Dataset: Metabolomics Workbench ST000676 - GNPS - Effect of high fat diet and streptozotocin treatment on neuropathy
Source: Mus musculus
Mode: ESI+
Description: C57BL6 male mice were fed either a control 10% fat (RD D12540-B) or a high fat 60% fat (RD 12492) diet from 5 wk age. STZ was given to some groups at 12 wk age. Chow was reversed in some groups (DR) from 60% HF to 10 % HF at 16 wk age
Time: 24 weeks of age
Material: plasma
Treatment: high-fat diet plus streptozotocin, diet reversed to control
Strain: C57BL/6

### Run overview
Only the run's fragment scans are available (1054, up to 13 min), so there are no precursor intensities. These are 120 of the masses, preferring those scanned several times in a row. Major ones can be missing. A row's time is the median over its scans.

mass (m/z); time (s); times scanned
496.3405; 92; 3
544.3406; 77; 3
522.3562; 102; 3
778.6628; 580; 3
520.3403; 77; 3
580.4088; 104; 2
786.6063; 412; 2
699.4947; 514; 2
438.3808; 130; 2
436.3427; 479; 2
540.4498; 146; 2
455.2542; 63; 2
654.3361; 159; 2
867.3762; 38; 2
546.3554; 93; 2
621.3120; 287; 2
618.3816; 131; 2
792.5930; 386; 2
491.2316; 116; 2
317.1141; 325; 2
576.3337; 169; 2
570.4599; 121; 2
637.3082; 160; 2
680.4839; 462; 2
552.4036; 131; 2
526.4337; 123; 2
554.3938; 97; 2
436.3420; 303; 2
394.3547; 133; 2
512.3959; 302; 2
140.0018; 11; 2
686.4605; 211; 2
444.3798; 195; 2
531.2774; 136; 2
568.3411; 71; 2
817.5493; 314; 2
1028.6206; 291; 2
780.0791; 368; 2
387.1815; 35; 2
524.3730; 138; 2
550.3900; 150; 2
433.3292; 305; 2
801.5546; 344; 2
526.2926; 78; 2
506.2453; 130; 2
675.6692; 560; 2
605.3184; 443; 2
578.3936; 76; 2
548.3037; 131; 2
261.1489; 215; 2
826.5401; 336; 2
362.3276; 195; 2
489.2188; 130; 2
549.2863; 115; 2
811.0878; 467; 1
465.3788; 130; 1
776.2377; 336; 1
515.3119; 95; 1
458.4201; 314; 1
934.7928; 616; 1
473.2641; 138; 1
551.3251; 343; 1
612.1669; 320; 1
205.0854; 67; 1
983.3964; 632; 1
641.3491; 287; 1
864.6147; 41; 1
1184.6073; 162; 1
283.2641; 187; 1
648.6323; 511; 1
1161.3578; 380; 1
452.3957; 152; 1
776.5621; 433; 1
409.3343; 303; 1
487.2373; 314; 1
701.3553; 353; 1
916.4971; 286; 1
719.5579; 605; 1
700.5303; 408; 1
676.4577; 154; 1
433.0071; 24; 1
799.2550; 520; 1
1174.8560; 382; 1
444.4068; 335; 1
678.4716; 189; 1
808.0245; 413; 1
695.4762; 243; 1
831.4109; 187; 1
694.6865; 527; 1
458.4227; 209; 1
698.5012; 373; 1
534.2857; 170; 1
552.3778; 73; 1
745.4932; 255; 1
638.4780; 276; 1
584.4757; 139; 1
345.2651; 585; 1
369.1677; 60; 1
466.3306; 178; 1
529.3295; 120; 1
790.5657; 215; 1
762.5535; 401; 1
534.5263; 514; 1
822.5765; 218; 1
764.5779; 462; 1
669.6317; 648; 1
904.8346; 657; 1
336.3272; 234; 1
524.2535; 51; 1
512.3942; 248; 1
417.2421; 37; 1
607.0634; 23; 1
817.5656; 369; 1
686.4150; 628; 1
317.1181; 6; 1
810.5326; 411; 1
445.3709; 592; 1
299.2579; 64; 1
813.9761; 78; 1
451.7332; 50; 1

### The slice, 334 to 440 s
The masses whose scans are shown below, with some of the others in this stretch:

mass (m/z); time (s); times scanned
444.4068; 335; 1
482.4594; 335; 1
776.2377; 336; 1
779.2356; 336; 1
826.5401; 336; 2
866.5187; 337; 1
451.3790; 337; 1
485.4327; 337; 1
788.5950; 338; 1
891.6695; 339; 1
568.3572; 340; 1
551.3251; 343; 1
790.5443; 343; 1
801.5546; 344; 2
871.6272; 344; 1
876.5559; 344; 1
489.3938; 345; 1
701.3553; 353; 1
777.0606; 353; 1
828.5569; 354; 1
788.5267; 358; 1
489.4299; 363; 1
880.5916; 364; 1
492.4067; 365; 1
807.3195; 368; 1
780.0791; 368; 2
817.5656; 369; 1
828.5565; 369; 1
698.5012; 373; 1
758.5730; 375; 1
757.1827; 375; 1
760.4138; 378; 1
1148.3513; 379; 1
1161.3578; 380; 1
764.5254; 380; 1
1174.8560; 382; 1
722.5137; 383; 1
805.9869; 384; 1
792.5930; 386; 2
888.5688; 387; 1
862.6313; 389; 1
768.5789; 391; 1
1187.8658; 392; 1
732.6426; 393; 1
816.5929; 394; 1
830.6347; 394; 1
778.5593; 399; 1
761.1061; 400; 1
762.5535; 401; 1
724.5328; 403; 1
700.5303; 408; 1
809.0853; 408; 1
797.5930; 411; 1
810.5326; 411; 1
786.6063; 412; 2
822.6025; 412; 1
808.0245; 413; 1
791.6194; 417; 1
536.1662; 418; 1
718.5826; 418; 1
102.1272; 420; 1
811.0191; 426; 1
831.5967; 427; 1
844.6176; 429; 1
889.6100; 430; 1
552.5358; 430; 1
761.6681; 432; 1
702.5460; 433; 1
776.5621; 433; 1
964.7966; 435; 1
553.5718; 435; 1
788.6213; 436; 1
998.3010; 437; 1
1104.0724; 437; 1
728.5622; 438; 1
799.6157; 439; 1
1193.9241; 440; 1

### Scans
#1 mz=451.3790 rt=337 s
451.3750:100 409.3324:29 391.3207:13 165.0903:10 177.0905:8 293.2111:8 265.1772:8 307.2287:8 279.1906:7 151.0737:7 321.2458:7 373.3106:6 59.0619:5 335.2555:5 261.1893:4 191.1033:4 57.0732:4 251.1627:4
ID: Precursor loses C3H6 to 409.3324. Candidate ion formulas, none certain: C28H51O4+, score 0.75. Top candidate: [M+H]+ of C28H50O4. If C28H51O4+: fragment formulas: 409.3324 C25H45O4+, 391.3207 C25H43O3+, 373.3106 C25H41O2+, 335.2555 C21H35O3+, 307.2287 C19H31O3+, 293.2111 C18H29O3+, 265.1772 C16H25O3+, 251.1627 C15H23O3+, 177.0905 C11H13O2+, 165.0903 C10H13O2+, 151.0737 C9H11O2+.

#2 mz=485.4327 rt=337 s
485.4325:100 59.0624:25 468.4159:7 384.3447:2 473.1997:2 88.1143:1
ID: Ion formula C28H57N2O4+; adduct and structure open. This ion alone may not settle the call.

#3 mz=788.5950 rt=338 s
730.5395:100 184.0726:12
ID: Ion formula probably C42H83N3O8P+.
Annotated peaks: m/z 730.5395 C40H77NO8P+ (loss of C2H6N2)
Chance of each structure for C42H82N3O8P [M+H]+: CCCCCCCCCCCCCCCC(=O)OCC(COP(=O)([O-])OCC[N+](C)(C)C)OC(=O)CCCCCCCCCCCCC1(CCCC)N=N1 (14%); CCCCCCCCCCCCCCCCCC(=O)OCC(COP(=O)([O-])OCC[N+](C)(C)C)OC(=O)CCCCCCCCCCC1(CCCC)N=N1 (5%); CCCCCCCCCCCCCCCCCC(=O)OCC(COP(=O)([O-])OCC[N+](C)(C)C)OC(=O)CCCCC1(CCCCCCCCCC)N=N1 (3%); something else (78%)

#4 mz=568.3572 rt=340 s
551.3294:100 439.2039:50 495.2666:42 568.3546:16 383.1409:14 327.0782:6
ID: C34H51NO4P+; most likely C34H47O4P as [M+NH4]+. No structure assigned.
Annotated peaks: m/z 568.3546 precursor; m/z 551.3294 C34H48O4P+ (loss of NH3); m/z 495.2666 C30H40O4P+ (loss of C4H11N); m/z 439.2039 C26H32O4P+; m/z 383.1409 C22H24O4P+; m/z 327.0782 C18H16O4P+
Chance of each structure for C34H47O4P [M+NH4]+: bis(2,4-ditert-butylphenyl) phenyl phosphate, CC(C)(C)c1ccc(OP(=O)(Oc2ccccc2)Oc2ccc(C(C)(C)C)cc2C(C)(C)C)c(C(C)(C)C)c1 (22%); CC(C)(C)c1ccc(OP(=O)(Oc2ccc(C(C)(C)C)cc2)Oc2ccc(C(C)(C)C)cc2C(C)(C)C)cc1 (in silico) (12%); something else (66%)

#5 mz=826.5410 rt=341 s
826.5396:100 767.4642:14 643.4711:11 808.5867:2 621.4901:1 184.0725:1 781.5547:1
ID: C46H78NNaO8P+; most likely C46H78NO8P as [M+Na]+. No structure assigned. Likely class: Glycerophospholipids.
Annotated peaks: m/z 826.5396 precursor; m/z 767.4642 C43H69NaO8P+ (loss of C3H9N)

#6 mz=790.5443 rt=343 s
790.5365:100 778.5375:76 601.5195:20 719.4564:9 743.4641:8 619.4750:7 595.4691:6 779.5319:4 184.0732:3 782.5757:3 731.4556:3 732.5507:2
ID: A weak lead: PE 38:4, C43H78NO8P, [M+Na]+. A better scan would help confirm this.
Annotated peaks: m/z 790.5365 precursor; m/z 719.4564 C39H69NaO8P+ (loss of C4H9N); m/z 619.4750 C41H63O4+

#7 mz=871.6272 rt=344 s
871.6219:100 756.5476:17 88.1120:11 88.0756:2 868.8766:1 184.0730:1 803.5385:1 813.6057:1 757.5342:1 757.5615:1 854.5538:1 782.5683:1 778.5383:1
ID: Fragments with one fitting formula: 88.1120 C5H14N+, 88.0756 C4H10NO+.

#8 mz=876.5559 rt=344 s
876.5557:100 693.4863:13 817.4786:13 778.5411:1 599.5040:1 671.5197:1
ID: Likely the lipid PC 42:10 (C50H80NO8P, [M+Na]+). A better scan would help confirm this.
Annotated peaks: m/z 876.5557 precursor; m/z 817.4786 C47H71NaO8P+ (loss of C3H9N)

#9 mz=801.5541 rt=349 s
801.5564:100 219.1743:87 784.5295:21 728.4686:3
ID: Tentatively Irganox 3114, CC(C)(C)c1cc(Cn2c(=O)n(Cc3cc(C(C)(C)C)c(O)c(C(C)(C)C)c3)c(=O)n(Cc3cc(C(C)(C)C)c(O)c(C(C)(C)C)c3)c2=O)cc(C(C)(C)C)c1O (C48H69N3O6, [M+NH4]+).
Annotated peaks: m/z 801.5564 precursor; m/z 784.5295 C48H70N3O6+ (loss of NH3); m/z 219.1743 C15H23O+
Chance of each structure for C48H69N3O6 [M+NH4]+: Irganox 3114, CC(C)(C)c1cc(Cn2c(=O)n(Cc3cc(C(C)(C)C)c(O)c(C(C)(C)C)c3)c(=O)n(Cc3cc(C(C)(C)C)c(O)c(C(C)(C)C)c3)c2=O)cc(C(C)(C)C)c1O (66%); something else (34%)

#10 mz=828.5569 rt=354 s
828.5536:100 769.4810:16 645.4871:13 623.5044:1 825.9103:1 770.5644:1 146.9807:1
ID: C46H80NNaO8P+; most likely C46H80NO8P as [M+Na]+. No structure assigned. Likely class: Glycerophospholipids.
Annotated peaks: m/z 828.5536 precursor; m/z 769.4810 C43H71NaO8P+ (loss of C3H9N)

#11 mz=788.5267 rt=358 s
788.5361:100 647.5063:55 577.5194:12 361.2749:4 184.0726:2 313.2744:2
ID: phosphatidylethanolamine; PE 40:8; C45H74NO8P; [M+H]+.
Annotated peaks: m/z 647.5063 C43H67O4+; m/z 577.5194 C37H69O4+; m/z 361.2749 C23H37O3+

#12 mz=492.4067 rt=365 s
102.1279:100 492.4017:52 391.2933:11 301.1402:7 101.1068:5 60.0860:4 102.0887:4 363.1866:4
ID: Ion formula probably C30H54NO4+. The call may need more than this one scan.

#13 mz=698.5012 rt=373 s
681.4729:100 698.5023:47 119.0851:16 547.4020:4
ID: Ion formula probably C42H68NO7+.
Annotated peaks: m/z 698.5023 precursor; m/z 681.4729 C42H65O7+ (loss of NH3); m/z 119.0851 C9H11+
Chance of each structure for C42H64O7 [M+NH4]+: CCCCCCCCCCCCCCCCCC(=O)OCC(O)C1OC(c2ccc(C)c(C)c2)OC2COC(c3ccc(C)c(C)c3)OC21 (14%); something else (86%)

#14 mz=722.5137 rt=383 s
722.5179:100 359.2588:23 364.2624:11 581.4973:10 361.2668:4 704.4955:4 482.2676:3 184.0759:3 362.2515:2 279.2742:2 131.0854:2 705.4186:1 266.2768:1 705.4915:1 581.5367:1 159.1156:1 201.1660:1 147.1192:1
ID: Ion formula C41H73NO7P+; adduct and structure open.
Annotated peaks: m/z 722.5179 precursor; m/z 704.4955 C41H71NO6P+ (loss of H2O); m/z 581.4973 C39H65O3+; m/z 482.2676 C25H41NO6P+; m/z 359.2588 C23H35O3+; m/z 184.0759 C12H10NO+; m/z 131.0854 C10H11+

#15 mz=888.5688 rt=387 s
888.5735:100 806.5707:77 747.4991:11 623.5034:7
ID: A weak lead: PS 42:5, C48H84NO10P, [M+Na]+. This ion alone may not settle the call.

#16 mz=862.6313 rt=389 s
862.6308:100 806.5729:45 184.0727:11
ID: Ion formula probably C50H89NO8P+.
Annotated peaks: m/z 862.6308 precursor; m/z 806.5729 C46H81NO8P+ (loss of C4H8); m/z 184.0727 C5H15NO4P+

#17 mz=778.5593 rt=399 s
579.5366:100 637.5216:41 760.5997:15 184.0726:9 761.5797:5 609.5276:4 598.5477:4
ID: Ion formula probably C43H82KNO6P+. This ion alone may not settle the call.

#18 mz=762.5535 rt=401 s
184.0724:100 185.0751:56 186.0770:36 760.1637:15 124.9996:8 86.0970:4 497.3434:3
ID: Ion formula probably C44H77NO7P+. Likely class: Glycerophospholipids.
Annotated peaks: m/z 186.0770 C8H12NO4+; m/z 184.0724 C5H15NO4P+; m/z 124.9996 C2H6O4P+

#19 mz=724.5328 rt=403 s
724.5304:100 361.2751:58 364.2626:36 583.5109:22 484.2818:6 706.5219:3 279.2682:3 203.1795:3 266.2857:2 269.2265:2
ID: A weak lead: PE O-36:5, C41H74NO7P, [M+H]+.
Annotated peaks: m/z 724.5304 precursor; m/z 706.5219 C41H73NO6P+ (loss of H2O); m/z 583.5109 C39H67O3+; m/z 484.2818 C25H43NO6P+; m/z 361.2751 C23H37O3+; m/z 279.2682 C19H35O+; m/z 266.2857 C18H36N+; m/z 203.1795 C15H23+

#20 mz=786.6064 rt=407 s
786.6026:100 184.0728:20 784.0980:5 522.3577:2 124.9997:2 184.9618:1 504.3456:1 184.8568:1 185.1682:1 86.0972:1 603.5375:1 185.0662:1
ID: phosphatidylcholine; PC 36:2; C44H84NO8P; [M+H]+.
Annotated peaks: m/z 786.6026 precursor; m/z 522.3577 C26H53NO7P+; m/z 504.3456 C26H51NO6P+; m/z 184.0728 C5H15NO4P+; m/z 124.9997 C2H6O4P+; m/z 86.0972 C5H12N+

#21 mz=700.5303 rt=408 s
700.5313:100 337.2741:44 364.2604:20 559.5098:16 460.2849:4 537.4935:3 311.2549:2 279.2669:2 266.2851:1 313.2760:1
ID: A weak lead: PE O-34:3, C39H74NO7P, [M+H]+.
Annotated peaks: m/z 700.5313 precursor; m/z 559.5098 C37H67O3+; m/z 460.2849 C23H43NO6P+; m/z 337.2741 C21H37O3+; m/z 311.2549 C19H35O3+; m/z 279.2669 C19H35O+

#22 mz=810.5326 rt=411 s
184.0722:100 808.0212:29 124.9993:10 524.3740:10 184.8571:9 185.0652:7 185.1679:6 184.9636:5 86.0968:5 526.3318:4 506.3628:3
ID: Ion formula C44H77NO10P+; adduct and structure open. Likely class: Glycerophospholipids.
Annotated peaks: m/z 185.0652 C5H13O7+; m/z 184.0722 C5H15NO4P+; m/z 124.9993 C2H6O4P+; m/z 86.0968 C5H12N+
Chance of each structure: CCCCCC=CCC1C=CC(=O)C1=CC1OC1CCCC(=O)OC(COC(=O)CCCCCCCCCCCCCCC)COP(=O)(O)OCC[N+](C)(C)C as [M]+ (9%); CCC=CCC=CC=CC(O)CCCCCCCC(=O)OCC(COP(=O)(O)OCC[N+](C)(C)C)OC(=O)CCCCCCCCc1oc(CCC)c(C)c1C as [M+H]+ (5%); CCC=CCC=CC=CC(O)CCCCCCCC(=O)OC(COC(=O)CCCCCCCCc1oc(CCC)c(C)c1C)COP(=O)(O)OCC[N+](C)(C)C as [M+H]+ (4%); CCC=CCC(O)C=CC=CCCCCCCCC(=O)OCC(COP(=O)(O)OCC[N+](C)(C)C)OC(=O)CCCCCCCCc1oc(CCC)c(C)c1C as [M+H]+ (3%); something else (79%)

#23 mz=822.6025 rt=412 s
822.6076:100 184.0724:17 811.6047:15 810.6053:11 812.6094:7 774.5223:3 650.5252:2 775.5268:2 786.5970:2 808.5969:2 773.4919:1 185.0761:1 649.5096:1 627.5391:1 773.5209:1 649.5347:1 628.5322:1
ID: Ion formula probably C47H85NO8P+.
Annotated peaks: m/z 822.6076 precursor; m/z 650.5252 C39H73NO4P+; m/z 627.5391 C41H71O4+; m/z 184.0724 C5H15NO4P+

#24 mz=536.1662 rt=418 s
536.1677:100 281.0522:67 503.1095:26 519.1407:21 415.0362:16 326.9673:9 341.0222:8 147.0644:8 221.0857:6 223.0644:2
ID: Likely siloxane background ion.

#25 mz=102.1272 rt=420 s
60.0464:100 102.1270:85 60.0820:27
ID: C6H16N+; most likely C6H15N as [M+H]+. No structure assigned.

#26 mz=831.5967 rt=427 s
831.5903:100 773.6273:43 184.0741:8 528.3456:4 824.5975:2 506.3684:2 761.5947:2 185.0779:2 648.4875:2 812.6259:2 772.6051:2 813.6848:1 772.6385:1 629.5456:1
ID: Ion formula probably C49H84O8P+. This ion alone may not settle the call.

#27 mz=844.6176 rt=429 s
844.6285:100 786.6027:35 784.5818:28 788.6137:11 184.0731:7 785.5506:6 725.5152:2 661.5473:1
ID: Ion formula probably C48H88NNaO7P+. A better scan would help confirm this.

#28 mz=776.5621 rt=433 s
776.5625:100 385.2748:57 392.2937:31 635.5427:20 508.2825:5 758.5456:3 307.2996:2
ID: A weak lead: PE O-40:7, C45H78NO7P, [M+H]+.
Annotated peaks: m/z 776.5625 precursor; m/z 758.5456 C45H77NO6P+ (loss of H2O); m/z 635.5427 C43H71O3+; m/z 508.2825 C27H43NO6P+; m/z 385.2748 C25H37O3+

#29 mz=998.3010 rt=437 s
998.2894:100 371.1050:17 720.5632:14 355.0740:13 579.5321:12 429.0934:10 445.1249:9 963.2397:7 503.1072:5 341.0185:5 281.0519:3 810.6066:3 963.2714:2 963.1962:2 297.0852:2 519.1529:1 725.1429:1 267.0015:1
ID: Likely siloxane background ion. A better scan would help confirm this.

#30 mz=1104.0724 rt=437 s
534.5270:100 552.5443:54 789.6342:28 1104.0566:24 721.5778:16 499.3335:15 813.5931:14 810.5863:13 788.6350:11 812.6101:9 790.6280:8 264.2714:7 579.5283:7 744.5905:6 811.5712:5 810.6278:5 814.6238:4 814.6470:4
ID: Ion formula probably C70H139N2O6+. A better scan would help confirm this.

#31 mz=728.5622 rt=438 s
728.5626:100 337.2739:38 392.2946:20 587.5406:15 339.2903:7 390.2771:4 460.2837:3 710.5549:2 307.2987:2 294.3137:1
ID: A weak lead: PE O-36:3, C41H78NO7P, [M+H]+.
Annotated peaks: m/z 728.5626 precursor; m/z 587.5406 C39H71O3+; m/z 460.2837 C23H43NO6P+; m/z 339.2903 C21H39O3+; m/z 337.2739 C21H37O3+; m/z 307.2987 C21H39O+

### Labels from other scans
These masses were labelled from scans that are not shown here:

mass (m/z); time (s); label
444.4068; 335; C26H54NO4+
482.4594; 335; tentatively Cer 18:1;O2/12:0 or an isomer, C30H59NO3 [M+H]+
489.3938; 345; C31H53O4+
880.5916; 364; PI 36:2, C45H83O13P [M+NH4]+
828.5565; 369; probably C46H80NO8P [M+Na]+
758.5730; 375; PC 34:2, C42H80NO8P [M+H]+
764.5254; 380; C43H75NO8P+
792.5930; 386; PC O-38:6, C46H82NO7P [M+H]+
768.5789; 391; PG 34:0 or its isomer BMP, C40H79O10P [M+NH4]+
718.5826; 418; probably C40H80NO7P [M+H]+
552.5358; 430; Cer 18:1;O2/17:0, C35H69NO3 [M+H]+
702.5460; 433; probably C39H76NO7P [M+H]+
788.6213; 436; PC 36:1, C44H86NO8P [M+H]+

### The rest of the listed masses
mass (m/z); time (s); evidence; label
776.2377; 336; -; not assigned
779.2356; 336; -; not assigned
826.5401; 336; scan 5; probably C46H78NO8P [M+Na]+
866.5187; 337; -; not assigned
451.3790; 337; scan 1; not assigned
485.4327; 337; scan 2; probably C28H57N2O4+
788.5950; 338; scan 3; tentatively C42H83N3O8P+
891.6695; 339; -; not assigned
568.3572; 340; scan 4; probably C34H47O4P [M+NH4]+
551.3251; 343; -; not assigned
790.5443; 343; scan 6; tentatively PE 38:4, C43H78NO8P [M+Na]+
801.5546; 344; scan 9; tentatively Irganox 3114, C48H69N3O6 [M+NH4]+, usually a lab contaminant
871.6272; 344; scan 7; not assigned
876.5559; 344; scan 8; likely PC 42:10, C50H80NO8P [M+Na]+
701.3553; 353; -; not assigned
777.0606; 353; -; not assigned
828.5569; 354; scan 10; probably C46H80NO8P [M+Na]+
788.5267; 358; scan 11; PE 40:8, C45H74NO8P [M+H]+
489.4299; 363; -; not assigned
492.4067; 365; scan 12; tentatively C30H54NO4+
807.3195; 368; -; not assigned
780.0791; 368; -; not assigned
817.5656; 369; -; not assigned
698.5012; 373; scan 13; tentatively C42H68NO7+
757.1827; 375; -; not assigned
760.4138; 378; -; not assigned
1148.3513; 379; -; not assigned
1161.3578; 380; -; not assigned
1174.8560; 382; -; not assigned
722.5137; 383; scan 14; C41H73NO7P+
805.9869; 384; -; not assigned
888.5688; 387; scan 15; tentatively PS 42:5, C48H84NO10P [M+Na]+
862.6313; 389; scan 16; tentatively C50H89NO8P+
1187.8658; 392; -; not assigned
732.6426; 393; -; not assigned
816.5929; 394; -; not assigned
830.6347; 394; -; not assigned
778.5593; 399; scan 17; tentatively C43H82KNO6P+
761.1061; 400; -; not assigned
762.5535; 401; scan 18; tentatively C44H77NO7P+
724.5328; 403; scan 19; tentatively PE O-36:5, C41H74NO7P [M+H]+
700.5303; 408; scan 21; tentatively PE O-34:3, C39H74NO7P [M+H]+
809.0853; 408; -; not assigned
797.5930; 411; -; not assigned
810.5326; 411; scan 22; C44H77NO10P+
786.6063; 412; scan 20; PC 36:2, C44H84NO8P [M+H]+
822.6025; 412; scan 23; tentatively C47H85NO8P+
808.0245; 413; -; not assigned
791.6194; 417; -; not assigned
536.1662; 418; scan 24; probably a siloxane background ion
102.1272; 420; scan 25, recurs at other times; probably C6H15N [M+H]+ (perhaps background, or a peak's tail)
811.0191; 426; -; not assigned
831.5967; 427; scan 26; tentatively C49H84O8P+
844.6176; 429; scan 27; tentatively C48H88NNaO7P+
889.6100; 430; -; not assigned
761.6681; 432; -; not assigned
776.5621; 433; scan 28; tentatively PE O-40:7, C45H78NO7P [M+H]+
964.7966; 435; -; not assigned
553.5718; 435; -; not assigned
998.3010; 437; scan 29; probably a siloxane background ion
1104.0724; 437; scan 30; tentatively C70H139N2O6+
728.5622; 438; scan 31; tentatively PE O-36:3, C41H78NO7P [M+H]+
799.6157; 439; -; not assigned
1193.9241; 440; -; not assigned